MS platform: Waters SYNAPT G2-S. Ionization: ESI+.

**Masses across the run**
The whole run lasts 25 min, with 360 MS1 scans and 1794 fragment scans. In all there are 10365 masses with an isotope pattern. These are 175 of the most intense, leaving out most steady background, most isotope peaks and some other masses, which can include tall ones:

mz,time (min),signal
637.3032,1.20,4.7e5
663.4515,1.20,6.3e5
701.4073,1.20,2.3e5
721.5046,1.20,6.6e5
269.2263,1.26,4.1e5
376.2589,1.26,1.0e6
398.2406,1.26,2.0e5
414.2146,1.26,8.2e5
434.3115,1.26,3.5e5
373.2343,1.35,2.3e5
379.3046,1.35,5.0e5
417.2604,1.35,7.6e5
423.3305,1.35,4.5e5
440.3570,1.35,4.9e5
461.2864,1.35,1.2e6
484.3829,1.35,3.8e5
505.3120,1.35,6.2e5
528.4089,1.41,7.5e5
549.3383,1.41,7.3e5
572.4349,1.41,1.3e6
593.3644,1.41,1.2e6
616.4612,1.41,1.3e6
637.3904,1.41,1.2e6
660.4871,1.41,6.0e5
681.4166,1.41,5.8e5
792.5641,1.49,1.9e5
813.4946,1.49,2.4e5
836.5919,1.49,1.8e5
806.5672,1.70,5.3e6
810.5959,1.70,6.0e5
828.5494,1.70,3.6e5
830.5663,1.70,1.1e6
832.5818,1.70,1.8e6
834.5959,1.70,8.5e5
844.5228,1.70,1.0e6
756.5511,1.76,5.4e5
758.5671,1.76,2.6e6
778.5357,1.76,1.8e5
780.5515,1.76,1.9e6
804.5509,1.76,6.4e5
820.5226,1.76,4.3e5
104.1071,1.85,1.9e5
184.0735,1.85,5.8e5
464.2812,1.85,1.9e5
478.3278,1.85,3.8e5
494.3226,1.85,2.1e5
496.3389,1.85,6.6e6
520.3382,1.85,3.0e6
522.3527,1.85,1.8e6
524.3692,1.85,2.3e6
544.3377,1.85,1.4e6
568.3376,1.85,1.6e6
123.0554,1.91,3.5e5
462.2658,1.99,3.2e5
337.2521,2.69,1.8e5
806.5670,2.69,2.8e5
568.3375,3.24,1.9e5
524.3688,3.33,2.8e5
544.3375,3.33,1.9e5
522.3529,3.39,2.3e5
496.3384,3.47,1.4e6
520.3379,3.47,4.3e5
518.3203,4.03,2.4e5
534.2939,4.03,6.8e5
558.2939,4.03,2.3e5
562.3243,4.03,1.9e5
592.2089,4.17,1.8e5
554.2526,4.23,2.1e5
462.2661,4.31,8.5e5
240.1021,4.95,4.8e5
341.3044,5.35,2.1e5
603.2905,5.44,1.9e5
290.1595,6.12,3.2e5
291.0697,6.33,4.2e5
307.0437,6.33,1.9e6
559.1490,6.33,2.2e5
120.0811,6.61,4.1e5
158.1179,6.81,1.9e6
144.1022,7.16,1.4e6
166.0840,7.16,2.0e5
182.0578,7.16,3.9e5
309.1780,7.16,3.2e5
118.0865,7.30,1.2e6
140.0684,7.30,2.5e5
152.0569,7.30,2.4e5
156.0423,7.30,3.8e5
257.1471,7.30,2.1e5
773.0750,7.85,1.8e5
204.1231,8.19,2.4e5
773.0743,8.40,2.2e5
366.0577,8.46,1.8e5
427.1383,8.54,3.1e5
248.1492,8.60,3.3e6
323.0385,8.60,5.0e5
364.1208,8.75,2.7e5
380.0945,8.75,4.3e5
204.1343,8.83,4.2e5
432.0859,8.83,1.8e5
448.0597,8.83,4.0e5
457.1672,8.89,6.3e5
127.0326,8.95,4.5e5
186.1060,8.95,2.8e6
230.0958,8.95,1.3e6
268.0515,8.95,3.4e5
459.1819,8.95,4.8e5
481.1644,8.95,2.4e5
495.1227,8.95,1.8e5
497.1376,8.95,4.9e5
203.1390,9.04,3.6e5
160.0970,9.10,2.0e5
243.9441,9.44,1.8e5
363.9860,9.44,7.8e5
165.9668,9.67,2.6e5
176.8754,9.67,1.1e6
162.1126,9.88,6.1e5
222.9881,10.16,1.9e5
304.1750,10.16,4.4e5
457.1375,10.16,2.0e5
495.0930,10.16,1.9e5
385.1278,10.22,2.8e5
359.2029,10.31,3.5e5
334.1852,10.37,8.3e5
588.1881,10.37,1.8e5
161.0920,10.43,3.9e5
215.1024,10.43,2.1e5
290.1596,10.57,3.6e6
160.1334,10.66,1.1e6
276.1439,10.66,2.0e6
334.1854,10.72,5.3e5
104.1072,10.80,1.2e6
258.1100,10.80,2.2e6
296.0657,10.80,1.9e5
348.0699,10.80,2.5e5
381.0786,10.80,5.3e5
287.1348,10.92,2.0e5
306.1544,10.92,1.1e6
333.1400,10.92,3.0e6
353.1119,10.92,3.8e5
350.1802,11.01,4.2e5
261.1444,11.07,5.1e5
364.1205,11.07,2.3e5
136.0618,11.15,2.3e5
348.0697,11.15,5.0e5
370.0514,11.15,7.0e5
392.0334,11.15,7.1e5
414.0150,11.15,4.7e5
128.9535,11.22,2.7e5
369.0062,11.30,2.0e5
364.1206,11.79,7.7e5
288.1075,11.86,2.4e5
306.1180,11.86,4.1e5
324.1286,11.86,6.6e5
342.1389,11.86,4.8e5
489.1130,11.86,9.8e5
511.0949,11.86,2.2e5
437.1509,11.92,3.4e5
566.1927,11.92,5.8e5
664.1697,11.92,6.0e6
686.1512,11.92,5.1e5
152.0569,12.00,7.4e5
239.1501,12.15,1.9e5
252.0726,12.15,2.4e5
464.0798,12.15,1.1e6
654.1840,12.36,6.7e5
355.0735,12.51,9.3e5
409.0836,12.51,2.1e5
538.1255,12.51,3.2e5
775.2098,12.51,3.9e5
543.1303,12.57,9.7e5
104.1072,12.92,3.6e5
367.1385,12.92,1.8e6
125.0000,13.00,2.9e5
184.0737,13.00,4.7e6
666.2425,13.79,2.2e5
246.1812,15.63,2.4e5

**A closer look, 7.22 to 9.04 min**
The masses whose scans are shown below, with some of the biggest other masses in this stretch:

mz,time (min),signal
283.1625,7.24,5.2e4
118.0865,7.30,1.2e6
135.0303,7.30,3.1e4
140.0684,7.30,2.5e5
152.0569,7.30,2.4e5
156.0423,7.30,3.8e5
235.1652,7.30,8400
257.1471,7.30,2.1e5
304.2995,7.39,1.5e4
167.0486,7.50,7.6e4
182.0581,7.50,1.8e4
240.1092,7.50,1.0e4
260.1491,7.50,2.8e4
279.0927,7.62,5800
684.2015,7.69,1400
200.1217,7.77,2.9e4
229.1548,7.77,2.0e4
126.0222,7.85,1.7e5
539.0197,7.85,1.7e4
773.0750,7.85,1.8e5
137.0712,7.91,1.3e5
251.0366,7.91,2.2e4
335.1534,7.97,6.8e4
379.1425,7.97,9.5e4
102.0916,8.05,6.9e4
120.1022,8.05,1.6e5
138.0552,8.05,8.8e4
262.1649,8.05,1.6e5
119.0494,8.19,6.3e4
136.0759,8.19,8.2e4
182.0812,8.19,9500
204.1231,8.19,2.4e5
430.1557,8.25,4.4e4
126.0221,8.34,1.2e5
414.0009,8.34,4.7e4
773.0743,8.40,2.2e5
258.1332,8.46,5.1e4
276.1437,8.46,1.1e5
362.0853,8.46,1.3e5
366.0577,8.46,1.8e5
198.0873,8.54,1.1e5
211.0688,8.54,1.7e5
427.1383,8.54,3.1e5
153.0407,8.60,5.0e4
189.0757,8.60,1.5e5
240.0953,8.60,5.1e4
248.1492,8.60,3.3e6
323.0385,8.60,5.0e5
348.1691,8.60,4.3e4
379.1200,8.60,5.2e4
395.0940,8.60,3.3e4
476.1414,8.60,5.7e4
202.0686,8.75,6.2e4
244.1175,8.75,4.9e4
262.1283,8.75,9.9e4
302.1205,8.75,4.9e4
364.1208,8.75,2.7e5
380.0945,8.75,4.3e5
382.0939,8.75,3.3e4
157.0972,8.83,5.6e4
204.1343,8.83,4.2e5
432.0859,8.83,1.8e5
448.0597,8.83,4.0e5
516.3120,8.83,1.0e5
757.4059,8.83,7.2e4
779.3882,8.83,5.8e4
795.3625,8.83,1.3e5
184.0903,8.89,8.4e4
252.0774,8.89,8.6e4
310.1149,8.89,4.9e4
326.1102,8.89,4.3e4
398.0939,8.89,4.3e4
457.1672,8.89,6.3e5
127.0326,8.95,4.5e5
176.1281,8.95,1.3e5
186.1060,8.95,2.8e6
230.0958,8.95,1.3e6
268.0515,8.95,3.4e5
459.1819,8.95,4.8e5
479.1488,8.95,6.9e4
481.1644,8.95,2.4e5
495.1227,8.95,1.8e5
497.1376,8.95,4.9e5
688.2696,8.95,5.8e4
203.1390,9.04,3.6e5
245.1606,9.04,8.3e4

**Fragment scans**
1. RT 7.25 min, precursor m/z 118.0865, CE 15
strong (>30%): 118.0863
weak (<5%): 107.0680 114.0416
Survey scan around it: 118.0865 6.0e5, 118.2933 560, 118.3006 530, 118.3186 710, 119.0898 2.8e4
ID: The ion is C5H12NO2+. May be an in-source fragment.

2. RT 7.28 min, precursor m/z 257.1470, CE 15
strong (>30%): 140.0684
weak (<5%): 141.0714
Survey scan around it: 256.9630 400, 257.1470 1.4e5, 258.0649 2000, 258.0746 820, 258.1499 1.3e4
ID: Comes out with scan 1, and the two masses fit one molecule, C5H11NO2, as [M+H]+ there and [2M+Na]+ here. The ion is then C10H22N2NaO4+.
Annotated peaks: 140.0684 C5H11NNaO2+

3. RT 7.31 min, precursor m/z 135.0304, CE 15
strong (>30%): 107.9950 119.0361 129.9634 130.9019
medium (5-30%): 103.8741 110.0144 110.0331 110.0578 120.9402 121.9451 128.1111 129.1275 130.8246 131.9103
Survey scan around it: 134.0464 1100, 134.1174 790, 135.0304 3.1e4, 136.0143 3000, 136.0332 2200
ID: Tentative composition C5H3N4O+. Another ion of the same compound would help confirm this. Much of the strong signal is not assigned to this ion.

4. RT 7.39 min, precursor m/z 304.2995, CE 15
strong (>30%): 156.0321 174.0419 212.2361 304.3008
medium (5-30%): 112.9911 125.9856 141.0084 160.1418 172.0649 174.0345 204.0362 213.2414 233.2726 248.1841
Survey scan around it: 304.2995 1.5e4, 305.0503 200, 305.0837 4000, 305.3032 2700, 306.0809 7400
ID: Tentative composition C21H38N+. Much of the strong signal is not assigned to this ion.

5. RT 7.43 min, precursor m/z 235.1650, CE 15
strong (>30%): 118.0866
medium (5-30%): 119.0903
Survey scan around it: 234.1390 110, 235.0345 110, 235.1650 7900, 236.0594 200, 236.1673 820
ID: Elutes with scan 1, and the two masses fit one molecule, C5H11NO2, as [M+H]+ there and [2M+H]+ here. The ion is then C10H23N2O4+.
Annotated peaks: 118.0866 C5H12NO2+

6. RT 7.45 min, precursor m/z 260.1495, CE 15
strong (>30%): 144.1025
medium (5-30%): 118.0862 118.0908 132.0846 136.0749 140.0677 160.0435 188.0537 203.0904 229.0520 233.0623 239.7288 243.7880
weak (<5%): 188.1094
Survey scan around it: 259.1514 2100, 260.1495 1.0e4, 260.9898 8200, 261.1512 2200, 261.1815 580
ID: Tentative composition C12H22NO5+. This scan alone may not settle the call. (p = 0.77).
Annotated peaks: 118.0862 C5H12NO2+; 136.0749 C8H10NO+; 144.1025 C7H14NO2+; 203.0904 C9H15O5+ (C3H7N lost)

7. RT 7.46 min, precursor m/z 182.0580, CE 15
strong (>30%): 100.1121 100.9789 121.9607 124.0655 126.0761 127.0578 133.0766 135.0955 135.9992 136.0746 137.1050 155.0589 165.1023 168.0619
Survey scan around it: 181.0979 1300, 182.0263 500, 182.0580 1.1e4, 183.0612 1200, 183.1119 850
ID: Formula: undetermined. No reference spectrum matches.

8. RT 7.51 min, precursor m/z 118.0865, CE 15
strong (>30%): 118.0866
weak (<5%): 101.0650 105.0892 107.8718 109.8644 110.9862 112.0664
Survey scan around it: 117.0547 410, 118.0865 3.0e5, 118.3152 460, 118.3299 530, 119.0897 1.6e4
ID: Tentative composition C5H12NO2+. This scan alone may not settle the call.

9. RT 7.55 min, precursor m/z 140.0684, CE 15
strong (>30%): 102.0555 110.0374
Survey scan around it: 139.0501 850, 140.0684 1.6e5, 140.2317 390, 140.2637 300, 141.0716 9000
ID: This mass peaks at the same time as that of scan 1, and together they fit one molecule, C5H11NO2, as [M+H]+ there and [M+Na]+ here. The ion is then C5H11NNaO2+.

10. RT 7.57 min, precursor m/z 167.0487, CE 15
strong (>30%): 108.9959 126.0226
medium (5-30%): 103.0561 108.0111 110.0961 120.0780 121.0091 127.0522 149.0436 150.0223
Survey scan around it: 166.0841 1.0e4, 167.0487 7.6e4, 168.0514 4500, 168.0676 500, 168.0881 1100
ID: Tentative composition C4H11N2O3S+. The call may need more than this one scan. (p = 0.83).
Annotated peaks: 108.0111 C2H6NO2S+ (C2H5NO lost); 108.9959 C2H5O3S+ (C2H6N2 lost); 126.0226 C2H8NO3S+ (C2H3N lost); 150.0223 C4H8NO3S+ (NH3 lost)

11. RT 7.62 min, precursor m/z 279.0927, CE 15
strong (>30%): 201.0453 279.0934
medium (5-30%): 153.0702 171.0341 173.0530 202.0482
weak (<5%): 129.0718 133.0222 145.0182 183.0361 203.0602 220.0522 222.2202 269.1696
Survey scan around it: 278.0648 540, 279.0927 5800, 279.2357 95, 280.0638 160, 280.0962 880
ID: Tentatively Triphenylphosphine oxide, O=P(c1ccccc1)(c1ccccc1)c1ccccc1 (C18H15OP, [M+H]+). (p = 0.70). Likely class: Benzene and substituted derivatives. This scan alone may not settle the call.
Possible structures for C18H15OP [M+H]+ (probability): Triphenylphosphine oxide, O=P(c1ccccc1)(c1ccccc1)c1ccccc1 70%; something else 30%
Annotated peaks: 201.0453 C12H10OP+ (C6H6 lost); 279.0934 C18H16OP+ precursor

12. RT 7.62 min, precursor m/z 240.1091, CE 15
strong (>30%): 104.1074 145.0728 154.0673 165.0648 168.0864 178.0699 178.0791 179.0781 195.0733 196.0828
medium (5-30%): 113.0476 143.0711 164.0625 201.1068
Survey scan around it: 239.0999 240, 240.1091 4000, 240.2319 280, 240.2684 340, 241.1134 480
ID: Tentatively Dihydrobiopterin, CC(O)C(O)C1=Nc2c([nH]c(N)nc2=O)NC1 (C9H13N5O3, [M+H]+).

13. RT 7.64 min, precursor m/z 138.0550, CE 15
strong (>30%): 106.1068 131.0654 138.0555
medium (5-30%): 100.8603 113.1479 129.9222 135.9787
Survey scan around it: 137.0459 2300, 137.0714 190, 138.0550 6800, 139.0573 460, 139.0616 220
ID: Tentative composition C7H8NO2+. This scan alone may not settle the call. Much of the strong signal is not assigned to this ion.

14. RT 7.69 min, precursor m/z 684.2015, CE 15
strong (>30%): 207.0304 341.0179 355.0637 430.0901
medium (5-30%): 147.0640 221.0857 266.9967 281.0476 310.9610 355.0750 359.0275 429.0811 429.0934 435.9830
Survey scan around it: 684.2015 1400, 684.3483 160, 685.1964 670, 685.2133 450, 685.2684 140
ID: Likely siloxane background ion. (p = 0.95)

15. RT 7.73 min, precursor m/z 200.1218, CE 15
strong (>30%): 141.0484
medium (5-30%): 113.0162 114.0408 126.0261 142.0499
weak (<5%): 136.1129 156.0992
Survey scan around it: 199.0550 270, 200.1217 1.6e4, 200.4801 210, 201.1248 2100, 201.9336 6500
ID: Precursor loses C3H9N to 141.0484. Formula candidates: C9H18N3S+, score 0.16. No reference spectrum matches.

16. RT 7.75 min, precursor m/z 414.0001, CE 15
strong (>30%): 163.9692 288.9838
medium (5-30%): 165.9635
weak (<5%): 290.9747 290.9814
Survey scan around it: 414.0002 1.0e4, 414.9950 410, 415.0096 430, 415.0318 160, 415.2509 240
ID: Likely inorganic or metal-containing ion. (p = 0.80)

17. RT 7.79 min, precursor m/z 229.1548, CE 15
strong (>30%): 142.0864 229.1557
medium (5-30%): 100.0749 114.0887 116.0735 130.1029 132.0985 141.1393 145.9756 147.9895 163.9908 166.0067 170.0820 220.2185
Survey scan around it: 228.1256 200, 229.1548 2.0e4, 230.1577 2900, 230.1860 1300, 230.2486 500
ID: Tentative composition C11H21N2O3+. (p = 0.61).
Annotated peaks: 100.0749 C5H10NO+; 141.1393 C8H17N2+ (C3H4O3 lost); 142.0864 C7H12NO2+ (C4H9NO lost); 170.0820 C8H12NO3+ (C3H9N lost); 229.1557 C11H21N2O3+ precursor

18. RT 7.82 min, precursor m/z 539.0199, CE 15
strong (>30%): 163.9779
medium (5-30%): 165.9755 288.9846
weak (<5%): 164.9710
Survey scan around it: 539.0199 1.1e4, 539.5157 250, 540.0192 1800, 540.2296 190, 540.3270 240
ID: Likely inorganic or metal-containing ion. (p = 0.80)

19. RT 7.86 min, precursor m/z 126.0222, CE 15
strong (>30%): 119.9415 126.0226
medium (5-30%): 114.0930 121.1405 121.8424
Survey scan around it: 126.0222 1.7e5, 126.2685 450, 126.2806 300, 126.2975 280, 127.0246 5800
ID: The ion is C2H8NO3S+. This scan alone may not settle the call.

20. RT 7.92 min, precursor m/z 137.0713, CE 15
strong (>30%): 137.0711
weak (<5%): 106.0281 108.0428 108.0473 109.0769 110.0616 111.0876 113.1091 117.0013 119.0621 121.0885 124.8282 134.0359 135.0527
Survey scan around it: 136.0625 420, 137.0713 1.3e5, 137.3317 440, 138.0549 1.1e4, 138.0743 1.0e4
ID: Tentative composition C7H9N2O+. This scan alone may not settle the call.

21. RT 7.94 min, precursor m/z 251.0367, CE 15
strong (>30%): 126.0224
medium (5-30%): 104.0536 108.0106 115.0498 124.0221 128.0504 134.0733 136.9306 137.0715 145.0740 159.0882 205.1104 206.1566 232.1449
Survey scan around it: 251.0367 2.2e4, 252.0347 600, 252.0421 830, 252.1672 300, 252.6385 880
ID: Tentatively Taurine, NCCS(=O)(=O)O (C2H7NO3S, [2M+H]+). Another ion of the same compound would help confirm this. (p = 0.54).
Annotated peaks: 104.0536 C4H10NS+; 108.0106 C2H6NO2S+; 115.0498 C4H7N2O2+; 126.0224 C2H8NO3S+

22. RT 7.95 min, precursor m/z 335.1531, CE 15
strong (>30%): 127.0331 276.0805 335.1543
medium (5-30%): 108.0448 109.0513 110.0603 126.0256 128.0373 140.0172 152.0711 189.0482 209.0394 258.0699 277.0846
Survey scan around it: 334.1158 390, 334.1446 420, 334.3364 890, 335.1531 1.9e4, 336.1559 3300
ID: Precursor loses C3H9N to 276.0805. Formula candidates: C16H23N4O2S+, score 0.32. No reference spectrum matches.

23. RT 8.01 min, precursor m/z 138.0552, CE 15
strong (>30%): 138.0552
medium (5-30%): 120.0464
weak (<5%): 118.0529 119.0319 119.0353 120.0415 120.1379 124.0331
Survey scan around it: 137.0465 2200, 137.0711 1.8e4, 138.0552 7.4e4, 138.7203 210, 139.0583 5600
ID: The ion is C7H8NO2+. This scan alone may not settle the call.

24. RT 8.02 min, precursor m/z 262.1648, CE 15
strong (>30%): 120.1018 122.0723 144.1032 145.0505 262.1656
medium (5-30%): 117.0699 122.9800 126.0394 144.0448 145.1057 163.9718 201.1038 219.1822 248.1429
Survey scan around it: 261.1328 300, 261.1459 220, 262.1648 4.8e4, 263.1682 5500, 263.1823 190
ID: Formula candidates: C12H24NO5+, score 0.56. Assuming C12H24NO5+: peaks explained: 145.0505 C6H9O4+, 144.1032 C7H14NO2+, 126.0394 C2H8NO5+, 120.1018 C5H14NO2+, 117.0699 C9H9+. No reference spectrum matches.

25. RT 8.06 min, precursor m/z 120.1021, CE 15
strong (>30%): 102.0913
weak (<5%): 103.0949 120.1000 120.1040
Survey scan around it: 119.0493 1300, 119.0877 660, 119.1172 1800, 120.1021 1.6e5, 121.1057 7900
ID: Tentative composition C5H14NO2+. (p = 0.89).
Annotated peaks: 102.0913 C5H12NO+ (H2O lost)

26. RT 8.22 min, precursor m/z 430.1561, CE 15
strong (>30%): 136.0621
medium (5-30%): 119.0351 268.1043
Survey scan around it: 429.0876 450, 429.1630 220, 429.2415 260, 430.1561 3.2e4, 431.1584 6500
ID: [M+H]+ of C16H23N5O9; a weak lead is Nc1ncnc2c1ncn2C1OC(CO)C(OC2OC(CO)C(O)C(O)C2O)C1O or something close to it. (p = 0.51). Likely class: Purine nucleosides.
Possible structures for C16H23N5O9 [M+H]+ (probability): Nc1ncnc2c1ncn2C1OC(CO)C(OC2OC(CO)C(O)C(O)C2O)C1O 24%; Nc1ncnc2c1ncn2C1OC(COC2OC(CO)C(O)C(O)C2O)C(O)C1O (in silico) 7%; something else 69%
Annotated peaks: 136.0621 C5H6N5+; 268.1043 C10H14N5O4+

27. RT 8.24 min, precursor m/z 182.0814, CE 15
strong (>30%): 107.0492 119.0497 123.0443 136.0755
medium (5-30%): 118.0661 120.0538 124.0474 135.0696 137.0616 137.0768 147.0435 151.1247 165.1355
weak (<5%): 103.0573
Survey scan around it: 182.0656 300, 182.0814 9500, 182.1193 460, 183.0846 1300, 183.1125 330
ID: The ion is C9H12NO3+. Another ion of the same compound would help confirm this. (p = 0.93).
Annotated peaks: 107.0492 C7H7O+ (C2H5NO2 lost); 119.0497 C8H7O+ (CH5NO2 lost); 123.0443 C7H7O2+ (C2H5NO lost); 147.0435 C9H7O2+ (H2O + NH3 lost)

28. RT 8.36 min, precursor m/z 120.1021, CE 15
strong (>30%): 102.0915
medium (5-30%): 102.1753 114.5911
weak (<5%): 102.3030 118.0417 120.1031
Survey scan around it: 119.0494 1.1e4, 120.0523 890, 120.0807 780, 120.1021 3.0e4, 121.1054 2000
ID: Tentative composition C5H14NO2+. This scan alone may not settle the call. (p = 0.90).
Annotated peaks: 102.0915 C5H12NO+ (H2O lost); 120.1031 C5H14NO2+ precursor

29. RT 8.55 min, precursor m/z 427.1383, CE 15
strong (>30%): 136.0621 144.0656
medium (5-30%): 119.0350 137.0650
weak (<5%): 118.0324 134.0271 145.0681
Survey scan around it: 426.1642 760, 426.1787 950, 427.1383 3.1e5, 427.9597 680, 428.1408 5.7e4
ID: Ion C16H23N6O6S+, likely [M+H]+ of C16H22N6O6S; structure open. (p = 0.98). Likely class: 5'-deoxyribonucleosides.
Possible structures for C16H22N6O6S [M+H]+ (probability): CC(=O)NC(CCSCC1OC(n2cnc3c(N)ncnc32)C(O)C1O)C(=O)O (in silico) 21%; something else 79%
Annotated peaks: 136.0621 C5H6N5+; 144.0656 C6H10NO3+

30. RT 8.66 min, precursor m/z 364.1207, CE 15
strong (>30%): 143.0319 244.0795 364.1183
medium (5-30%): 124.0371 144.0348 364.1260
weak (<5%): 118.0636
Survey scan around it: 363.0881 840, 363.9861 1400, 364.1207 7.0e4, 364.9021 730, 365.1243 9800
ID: Ion C12H23NNaO10+, likely [M+Na]+ of C12H23NO10; structure open. (p = 0.98).
Annotated peaks: 124.0371 C4H7NNaO2+; 143.0319 C4H8NaO4+; 244.0795 C8H15NNaO6+; 364.1183 C12H23NNaO10+ precursor; 364.1260 C12H23NNaO10+ precursor

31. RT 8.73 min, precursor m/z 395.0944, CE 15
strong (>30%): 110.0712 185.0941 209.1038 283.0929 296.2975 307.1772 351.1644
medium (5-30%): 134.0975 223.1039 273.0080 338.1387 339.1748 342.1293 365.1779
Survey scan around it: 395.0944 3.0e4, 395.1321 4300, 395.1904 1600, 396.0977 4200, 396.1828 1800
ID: By mass alone: 134.0975 C9H12N+. Formula: undetermined. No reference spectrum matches.

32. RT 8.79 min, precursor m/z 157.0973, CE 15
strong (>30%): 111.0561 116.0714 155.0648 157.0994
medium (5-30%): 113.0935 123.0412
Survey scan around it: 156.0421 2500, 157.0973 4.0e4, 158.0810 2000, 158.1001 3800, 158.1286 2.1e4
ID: Precursor loses C2H6O to 111.0561. By mass alone: 116.0714 C5H10NO2+, 111.0561 C5H7N2O+. Formula: undetermined. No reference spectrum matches.

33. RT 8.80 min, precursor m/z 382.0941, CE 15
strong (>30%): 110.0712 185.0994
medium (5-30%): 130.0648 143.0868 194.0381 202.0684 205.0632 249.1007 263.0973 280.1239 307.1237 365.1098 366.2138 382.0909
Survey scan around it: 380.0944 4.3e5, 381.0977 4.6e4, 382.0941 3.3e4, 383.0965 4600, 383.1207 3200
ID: By mass alone: 143.0868 C11H11+, 130.0648 C9H8N+. Possible markers: 130.0648 (indole methylene). Formula: undetermined. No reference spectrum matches.

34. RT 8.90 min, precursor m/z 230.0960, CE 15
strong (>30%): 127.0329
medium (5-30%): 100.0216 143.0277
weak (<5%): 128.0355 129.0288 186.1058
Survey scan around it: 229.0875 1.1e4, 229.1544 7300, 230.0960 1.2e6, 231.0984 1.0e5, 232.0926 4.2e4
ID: The ion is C9H16N3O2S+. (p = 0.92). Likely class: Carboxylic acids and derivatives.
Annotated peaks: 100.0216 C4H6NS+; 127.0329 C5H7N2S+; 143.0277 C5H7N2OS+ (C4H9NO lost)

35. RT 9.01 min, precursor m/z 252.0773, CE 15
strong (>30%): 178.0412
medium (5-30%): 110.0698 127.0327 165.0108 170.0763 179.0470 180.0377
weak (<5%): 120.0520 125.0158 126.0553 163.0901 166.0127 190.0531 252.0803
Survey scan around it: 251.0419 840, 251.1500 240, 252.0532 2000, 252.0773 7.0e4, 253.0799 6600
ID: Elutes with scan 34, and the two masses fit one molecule, C9H15N3O2S, as [M+H]+ there and [M+Na]+ here. Tentatively Ergothioneine, C[N+](C)(C)C(Cc1cnc([S-])[nH]1)C(=O)O (C9H15N3O2S, [M+Na]+). (p = 0.69). Likely class: Carboxylic acids and derivatives. Another ion of the same compound would help confirm this.
Annotated peaks: 110.0698 C3H9N3Na+; 126.0553 C6H8NO2+; 127.0327 C5H7N2S+; 165.0108 C7H5N2OS+; 178.0412 C6H9N3NaS+ (C3H6O2 lost); 252.0803 C9H15N3NaO2S+ precursor

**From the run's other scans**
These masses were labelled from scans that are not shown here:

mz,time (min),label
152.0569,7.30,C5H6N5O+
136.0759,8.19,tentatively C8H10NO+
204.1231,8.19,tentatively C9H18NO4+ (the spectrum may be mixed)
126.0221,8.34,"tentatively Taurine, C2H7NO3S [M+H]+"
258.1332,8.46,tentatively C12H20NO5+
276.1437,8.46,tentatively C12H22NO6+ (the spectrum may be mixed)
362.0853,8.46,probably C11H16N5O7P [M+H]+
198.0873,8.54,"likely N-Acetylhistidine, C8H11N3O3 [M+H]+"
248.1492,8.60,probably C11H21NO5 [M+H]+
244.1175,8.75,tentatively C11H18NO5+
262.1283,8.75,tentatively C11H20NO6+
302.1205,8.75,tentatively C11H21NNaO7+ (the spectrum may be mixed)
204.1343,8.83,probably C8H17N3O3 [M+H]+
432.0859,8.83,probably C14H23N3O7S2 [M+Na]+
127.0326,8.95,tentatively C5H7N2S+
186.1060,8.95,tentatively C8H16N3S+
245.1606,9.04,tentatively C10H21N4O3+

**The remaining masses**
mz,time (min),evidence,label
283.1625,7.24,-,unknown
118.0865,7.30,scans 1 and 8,"probably C5H12NO2+, which with 140.0684, 156.0423, 235.1652 and 257.1471 fits [M+H]+ of C5H11NO2"
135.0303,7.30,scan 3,tentatively C5H3N4O+ (the spectrum may be mixed)
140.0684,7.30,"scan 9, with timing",probably [M+Na]+ of the molecule that gives 118.0865 (C5H11NO2)
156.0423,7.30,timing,probably [M+K]+ of the molecule that gives 118.0865 (C5H11NO2)
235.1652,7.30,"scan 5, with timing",probably [2M+H]+ of the molecule that gives 118.0865 (C5H11NO2)
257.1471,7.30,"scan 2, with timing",probably [2M+Na]+ of the molecule that gives 118.0865 (C5H11NO2)
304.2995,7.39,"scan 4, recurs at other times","tentatively C21H38N+ (the spectrum may be mixed) (perhaps background, or a peak's tail)"
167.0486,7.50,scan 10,tentatively C4H11N2O3S+
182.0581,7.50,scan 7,unknown
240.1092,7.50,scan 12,"tentatively Dihydrobiopterin, C9H13N5O3 [M+H]+"
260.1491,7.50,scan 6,tentatively C12H22NO5+
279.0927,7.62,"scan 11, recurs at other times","tentatively Triphenylphosphine oxide, C18H15OP [M+H]+, usually a lab contaminant (perhaps background, or a peak's tail)"
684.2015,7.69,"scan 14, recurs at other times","probably a siloxane background ion (perhaps background, or a peak's tail)"
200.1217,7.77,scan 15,unknown
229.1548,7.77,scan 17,tentatively C11H21N2O3+
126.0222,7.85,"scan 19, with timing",probably [M+H]+ of the molecule that gives 251.0366 (tentatively Taurine)
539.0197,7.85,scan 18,probably an inorganic or metal-containing ion
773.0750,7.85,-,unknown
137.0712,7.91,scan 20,tentatively C7H9N2O+
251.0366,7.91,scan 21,"tentatively Taurine, C2H7NO3S [2M+H]+"
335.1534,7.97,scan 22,unknown
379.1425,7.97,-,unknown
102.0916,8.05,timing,probably an in-source fragment of the molecule that gives 120.1022 (tentatively C5H14NO2+)
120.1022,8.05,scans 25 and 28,tentatively C5H14NO2+
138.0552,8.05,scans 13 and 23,tentatively C7H8NO2+ (the spectrum may be mixed)
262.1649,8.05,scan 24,unknown
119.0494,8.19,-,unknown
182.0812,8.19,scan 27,probably C9H12NO3+
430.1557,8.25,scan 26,"tentatively Nc1ncnc2c1ncn2C1OC(CO)C(OC2OC(CO)C(O)C(O)C2O)C1O or an isomer, C16H23N5O9 [M+H]+"
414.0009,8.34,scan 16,probably an inorganic or metal-containing ion
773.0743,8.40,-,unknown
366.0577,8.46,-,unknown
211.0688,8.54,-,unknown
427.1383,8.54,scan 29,probably C16H22N6O6S [M+H]+
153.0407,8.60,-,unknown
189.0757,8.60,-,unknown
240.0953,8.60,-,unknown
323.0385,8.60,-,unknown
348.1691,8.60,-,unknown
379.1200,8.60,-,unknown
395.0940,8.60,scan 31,unknown
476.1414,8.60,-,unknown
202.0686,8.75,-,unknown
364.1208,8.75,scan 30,probably C12H23NO10 [M+Na]+
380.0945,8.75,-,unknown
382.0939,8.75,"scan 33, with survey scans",probably an isotope peak of 380.0945
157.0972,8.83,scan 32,unknown
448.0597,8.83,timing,probably [M+K]+ of the molecule that gives 432.0859 (C14H23N3O7S2)
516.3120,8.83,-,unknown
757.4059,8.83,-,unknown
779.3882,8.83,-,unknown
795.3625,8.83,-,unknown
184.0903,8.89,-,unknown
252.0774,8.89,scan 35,"tentatively Ergothioneine, C9H15N3O2S [M+Na]+"
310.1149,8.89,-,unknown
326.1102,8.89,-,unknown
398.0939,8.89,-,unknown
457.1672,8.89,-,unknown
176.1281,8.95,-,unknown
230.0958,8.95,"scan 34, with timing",probably [M+H]+ of the molecule that gives 252.0774 (tentatively Ergothioneine)
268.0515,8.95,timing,probably [M+K]+ of the molecule that gives 252.0774 (tentatively Ergothioneine)
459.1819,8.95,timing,probably [2M+H]+ of the molecule that gives 252.0774 (tentatively Ergothioneine)
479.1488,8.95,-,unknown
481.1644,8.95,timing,probably [2M+Na]+ of the molecule that gives 252.0774 (tentatively Ergothioneine)
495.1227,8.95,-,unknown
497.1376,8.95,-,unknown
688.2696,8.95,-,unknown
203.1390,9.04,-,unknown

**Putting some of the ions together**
- At 7.30 min, 5 masses probably come from one molecule, C5H11NO2: 118.0865 [M+H]+, 140.0684 [M+Na]+, 156.0423 [M+K]+, 235.1652 [2M+H]+ and 257.1471 [2M+Na]+.
- At 7.91 min, 2 masses probably come from one molecule, tentatively Taurine (C2H7NO3S): 251.0366 [2M+H]+ and 126.0222 [M+H]+.
- At 8.83 min, 2 masses probably come from one molecule, C14H23N3O7S2: 432.0859 [M+Na]+ and 448.0597 [M+K]+.
- At 8.89 min, 5 masses probably come from one molecule, tentatively Ergothioneine (C9H15N3O2S): 252.0774 [M+Na]+, 230.0958 [M+H]+, 268.0515 [M+K]+, 459.1819 [2M+H]+ and 481.1644 [2M+Na]+.